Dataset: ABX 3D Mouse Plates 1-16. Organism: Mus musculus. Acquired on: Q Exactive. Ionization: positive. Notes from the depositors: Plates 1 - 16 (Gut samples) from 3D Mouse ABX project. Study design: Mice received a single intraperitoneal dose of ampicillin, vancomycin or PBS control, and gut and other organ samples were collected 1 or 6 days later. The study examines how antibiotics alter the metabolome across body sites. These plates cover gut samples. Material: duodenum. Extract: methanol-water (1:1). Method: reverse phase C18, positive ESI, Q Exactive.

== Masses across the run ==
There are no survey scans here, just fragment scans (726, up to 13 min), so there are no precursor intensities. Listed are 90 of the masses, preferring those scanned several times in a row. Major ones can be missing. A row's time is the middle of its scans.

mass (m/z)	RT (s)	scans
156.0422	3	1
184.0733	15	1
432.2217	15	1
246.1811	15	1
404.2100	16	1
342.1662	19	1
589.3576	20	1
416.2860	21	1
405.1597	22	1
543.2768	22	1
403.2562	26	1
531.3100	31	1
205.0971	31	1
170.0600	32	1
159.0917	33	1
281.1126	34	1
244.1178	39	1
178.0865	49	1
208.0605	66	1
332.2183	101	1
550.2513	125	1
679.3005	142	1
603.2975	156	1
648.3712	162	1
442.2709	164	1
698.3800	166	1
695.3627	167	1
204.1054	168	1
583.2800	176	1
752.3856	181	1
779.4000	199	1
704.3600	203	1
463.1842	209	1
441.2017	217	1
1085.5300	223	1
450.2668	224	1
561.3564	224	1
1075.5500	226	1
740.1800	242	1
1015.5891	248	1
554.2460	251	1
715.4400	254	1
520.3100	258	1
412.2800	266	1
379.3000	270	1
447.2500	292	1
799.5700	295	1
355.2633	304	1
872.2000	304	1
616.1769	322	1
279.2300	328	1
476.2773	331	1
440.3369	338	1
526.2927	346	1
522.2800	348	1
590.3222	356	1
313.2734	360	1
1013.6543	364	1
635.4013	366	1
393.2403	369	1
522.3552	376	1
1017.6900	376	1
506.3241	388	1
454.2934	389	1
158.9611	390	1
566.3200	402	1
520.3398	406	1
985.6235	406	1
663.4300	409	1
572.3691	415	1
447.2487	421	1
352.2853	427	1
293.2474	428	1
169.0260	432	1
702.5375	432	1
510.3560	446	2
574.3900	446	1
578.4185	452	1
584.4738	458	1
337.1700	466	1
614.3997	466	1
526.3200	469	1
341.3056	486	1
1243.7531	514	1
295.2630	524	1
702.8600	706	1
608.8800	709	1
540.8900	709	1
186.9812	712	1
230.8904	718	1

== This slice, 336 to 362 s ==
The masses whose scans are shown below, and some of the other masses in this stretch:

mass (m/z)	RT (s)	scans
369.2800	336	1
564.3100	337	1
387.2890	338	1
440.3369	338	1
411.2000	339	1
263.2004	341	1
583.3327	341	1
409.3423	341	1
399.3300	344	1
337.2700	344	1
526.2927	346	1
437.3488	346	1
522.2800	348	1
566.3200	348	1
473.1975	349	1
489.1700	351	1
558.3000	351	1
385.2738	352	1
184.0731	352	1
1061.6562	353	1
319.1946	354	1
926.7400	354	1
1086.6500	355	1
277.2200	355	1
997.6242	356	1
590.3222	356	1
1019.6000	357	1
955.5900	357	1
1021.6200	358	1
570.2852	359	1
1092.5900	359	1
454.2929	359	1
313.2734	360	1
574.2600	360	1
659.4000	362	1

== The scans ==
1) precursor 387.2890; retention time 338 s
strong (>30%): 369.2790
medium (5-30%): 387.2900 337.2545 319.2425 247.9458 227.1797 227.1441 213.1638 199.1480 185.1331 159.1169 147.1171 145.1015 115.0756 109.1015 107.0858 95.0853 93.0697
Best structure, with high confidence: Cholic Acid, Methyl Ester, COC(=O)CCC(C)C1CCC2C3C(O)CC4CC(O)CCC4(C)C3CC(O)C12C (C25H42O5, [M+H-2H2O]+). Confidence 0.92. Class: Steroids and steroid derivatives.
Ranked candidates for C25H42O5 [M+H-2H2O]+: Cholic Acid, Methyl Ester, COC(=O)CCC(C)C1CCC2C3C(O)CC4CC(O)CCC4(C)C3CC(O)C12C (92%) | something else (8%)

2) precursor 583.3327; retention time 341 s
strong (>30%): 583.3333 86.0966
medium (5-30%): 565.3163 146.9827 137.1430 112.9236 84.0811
Fragments with one fitting formula: 86.0966 C5H12N+, 84.0811 C5H10N+. Commonly read as 86.0966 (leucine or isoleucine immonium), 84.0811 (lysine or pipecolate immonium), though other structures fit. Formula: undetermined. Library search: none.

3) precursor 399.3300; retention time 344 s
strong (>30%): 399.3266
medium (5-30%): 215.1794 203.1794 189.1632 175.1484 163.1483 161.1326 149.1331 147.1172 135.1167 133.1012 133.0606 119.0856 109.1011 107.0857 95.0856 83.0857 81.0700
Fragments with one fitting formula: 161.1326 C12H17+, 135.1167 C10H15+, 109.1011 C8H13+, 107.0857 C8H11+, 95.0856 C7H11+. Formula: undetermined. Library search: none.

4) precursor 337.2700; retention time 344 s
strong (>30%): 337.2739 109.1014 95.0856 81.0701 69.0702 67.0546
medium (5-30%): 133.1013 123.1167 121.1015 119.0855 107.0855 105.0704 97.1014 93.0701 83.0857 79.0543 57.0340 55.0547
Fragments with one fitting formula: 109.1014 C8H13+, 95.0856 C7H11+, 81.0701 C6H9+, 69.0702 C5H9+, 67.0546 C5H7+. Formula candidates: C16H37N2O5+, score 0.12. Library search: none.

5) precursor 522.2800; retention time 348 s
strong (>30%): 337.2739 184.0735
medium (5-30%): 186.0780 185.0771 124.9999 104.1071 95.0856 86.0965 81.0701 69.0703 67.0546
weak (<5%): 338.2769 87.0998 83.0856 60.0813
Ion formula probably C22H46NNaO9P+. Another ion of the same compound would help confirm this. Confidence 0.83.

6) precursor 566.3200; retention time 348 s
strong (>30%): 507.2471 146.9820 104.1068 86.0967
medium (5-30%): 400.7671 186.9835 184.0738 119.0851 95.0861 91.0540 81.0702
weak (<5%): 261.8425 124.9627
Neutral losses: C3H9N to 507.2471. Likely the lipid LPC 20:4 (C28H50NO7P, [M+Na]+). Confidence 0.80.

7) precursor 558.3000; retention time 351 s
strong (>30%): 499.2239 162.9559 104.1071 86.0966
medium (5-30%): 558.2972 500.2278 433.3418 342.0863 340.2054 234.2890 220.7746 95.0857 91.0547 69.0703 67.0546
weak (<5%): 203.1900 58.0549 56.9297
Fragments with one fitting formula: 104.1071 C5H14NO+, 95.0857 C7H11+, 91.0547 C7H7+, 86.0966 C5H12N+, 69.0703 C5H9+. Commonly read as 104.1071 (choline), 86.0966 (leucine or isoleucine immonium), though other structures fit. Formula: undetermined. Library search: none.

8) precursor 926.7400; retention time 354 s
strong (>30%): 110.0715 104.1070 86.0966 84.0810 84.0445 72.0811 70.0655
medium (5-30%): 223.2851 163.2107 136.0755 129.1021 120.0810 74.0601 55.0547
Fragments with one fitting formula: 104.1070 C5H14NO+, 86.0966 C5H12N+, 84.0810 C5H10N+, 72.0811 C4H10N+, 70.0655 C4H8N+. Commonly read as 104.1070 (choline), 86.0966 (leucine or isoleucine immonium), 84.0810 (lysine or pipecolate immonium), though other structures fit. Formula: undetermined. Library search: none.

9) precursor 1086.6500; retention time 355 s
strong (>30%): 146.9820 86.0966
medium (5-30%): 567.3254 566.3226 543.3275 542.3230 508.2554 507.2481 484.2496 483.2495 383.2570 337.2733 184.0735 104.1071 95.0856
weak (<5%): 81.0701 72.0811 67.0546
Fragments with one fitting formula: 104.1071 C5H14NO+, 95.0856 C7H11+, 86.0966 C5H12N+. Commonly read as 104.1071 (choline), though other structures fit. Formula: undetermined. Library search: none.

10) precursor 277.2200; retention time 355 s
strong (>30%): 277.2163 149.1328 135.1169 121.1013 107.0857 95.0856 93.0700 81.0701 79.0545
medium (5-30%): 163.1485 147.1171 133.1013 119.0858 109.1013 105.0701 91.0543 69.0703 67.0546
Fragments with one fitting formula: 69.0703 C5H9+, 67.0546 C5H7+. Formula candidates: C15H33O2S+, score 0.25. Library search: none.

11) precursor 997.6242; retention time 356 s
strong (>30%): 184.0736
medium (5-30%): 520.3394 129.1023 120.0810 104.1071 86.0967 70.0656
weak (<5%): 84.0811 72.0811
Fragments with one fitting formula: 129.1023 C6H13N2O+, 120.0810 C8H10N+, 104.1071 C5H14NO+, 86.0967 C5H12N+, 70.0656 C4H8N+. Commonly read as 104.1071 (choline), though other structures fit. Formula: undetermined. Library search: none.

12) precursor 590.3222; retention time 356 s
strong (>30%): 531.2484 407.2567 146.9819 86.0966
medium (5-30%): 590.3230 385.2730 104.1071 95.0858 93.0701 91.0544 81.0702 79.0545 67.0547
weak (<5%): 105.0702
Neutral losses: C3H9N to 531.2484. A weak lead: LPC 22:6, C30H50NO7P, [M+Na]+. Confidence 0.60.

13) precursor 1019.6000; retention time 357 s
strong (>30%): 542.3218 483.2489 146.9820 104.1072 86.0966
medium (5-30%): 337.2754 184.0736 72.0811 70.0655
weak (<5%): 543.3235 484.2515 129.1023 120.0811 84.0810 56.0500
Fragments with one fitting formula: 104.1072 C5H14NO+, 86.0966 C5H12N+, 72.0811 C4H10N+, 70.0655 C4H8N+. Commonly read as 104.1072 (choline), though other structures fit. Formula: undetermined. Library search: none.

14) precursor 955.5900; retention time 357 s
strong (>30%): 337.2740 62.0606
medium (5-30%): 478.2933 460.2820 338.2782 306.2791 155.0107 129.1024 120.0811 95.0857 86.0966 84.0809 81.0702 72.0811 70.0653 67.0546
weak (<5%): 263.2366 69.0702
Fragments with one fitting formula: 95.0857 C7H11+, 86.0966 C5H12N+, 72.0811 C4H10N+, 70.0653 C4H8N+, 62.0606 C2H8NO+. Commonly read as 86.0966 (leucine or isoleucine immonium), though other structures fit. Formula: undetermined. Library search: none.

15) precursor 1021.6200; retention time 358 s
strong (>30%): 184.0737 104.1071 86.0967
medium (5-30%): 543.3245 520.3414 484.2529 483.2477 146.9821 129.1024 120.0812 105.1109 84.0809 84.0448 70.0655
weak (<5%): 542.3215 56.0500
Fragments with one fitting formula: 129.1024 C6H13N2O+, 120.0812 C8H10N+, 104.1071 C5H14NO+, 86.0967 C5H12N+, 70.0655 C4H8N+. Commonly read as 104.1071 (choline), though other structures fit. Formula: undetermined. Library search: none.

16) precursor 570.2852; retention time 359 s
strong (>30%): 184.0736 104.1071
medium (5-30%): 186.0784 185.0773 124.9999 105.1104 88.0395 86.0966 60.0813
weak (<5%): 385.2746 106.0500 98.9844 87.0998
Fragments with one fitting formula: 104.1071 C5H14NO+, 88.0395 C3H6NO2+, 86.0966 C5H12N+, 60.0813 C3H10N+. Commonly read as 104.1071 (choline), though other structures fit. Formula: undetermined. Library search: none.

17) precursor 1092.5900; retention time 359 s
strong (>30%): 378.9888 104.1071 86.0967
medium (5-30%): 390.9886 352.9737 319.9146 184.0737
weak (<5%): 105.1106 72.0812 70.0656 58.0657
Fragments with one fitting formula: 104.1071 C5H14NO+, 86.0967 C5H12N+. Commonly read as 104.1071 (choline), though other structures fit. Formula: undetermined. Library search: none.

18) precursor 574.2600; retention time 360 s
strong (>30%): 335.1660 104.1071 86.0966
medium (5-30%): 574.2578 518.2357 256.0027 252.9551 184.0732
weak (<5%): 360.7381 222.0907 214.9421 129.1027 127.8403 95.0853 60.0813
Fragments with one fitting formula: 104.1071 C5H14NO+, 86.0966 C5H12N+. Commonly read as 104.1071 (choline), though other structures fit. Formula: undetermined. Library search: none.

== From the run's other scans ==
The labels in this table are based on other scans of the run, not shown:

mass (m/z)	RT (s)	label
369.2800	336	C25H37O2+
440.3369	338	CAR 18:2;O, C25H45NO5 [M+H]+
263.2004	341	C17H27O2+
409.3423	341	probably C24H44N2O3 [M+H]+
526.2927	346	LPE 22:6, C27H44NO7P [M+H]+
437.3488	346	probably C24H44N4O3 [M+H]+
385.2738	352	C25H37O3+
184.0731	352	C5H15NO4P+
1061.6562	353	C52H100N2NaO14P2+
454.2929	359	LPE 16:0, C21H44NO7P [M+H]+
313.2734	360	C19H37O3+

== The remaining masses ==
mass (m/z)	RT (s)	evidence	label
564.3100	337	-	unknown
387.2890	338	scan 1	Cholic Acid, Methyl Ester, C25H42O5 [M+H-2H2O]+
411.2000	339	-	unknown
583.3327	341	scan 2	unknown
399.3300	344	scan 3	unknown
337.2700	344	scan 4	unknown
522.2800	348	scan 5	tentatively C22H46NNaO9P+
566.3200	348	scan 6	likely LPC 20:4, C28H50NO7P [M+Na]+
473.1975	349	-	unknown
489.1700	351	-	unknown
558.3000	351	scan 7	unknown
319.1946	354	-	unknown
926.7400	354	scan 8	unknown
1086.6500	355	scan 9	unknown
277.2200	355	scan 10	unknown
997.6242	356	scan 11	unknown
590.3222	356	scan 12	tentatively LPC 22:6, C30H50NO7P [M+Na]+
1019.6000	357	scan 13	unknown
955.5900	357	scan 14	unknown
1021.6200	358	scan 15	unknown
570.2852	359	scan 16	unknown
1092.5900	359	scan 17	unknown
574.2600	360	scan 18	unknown
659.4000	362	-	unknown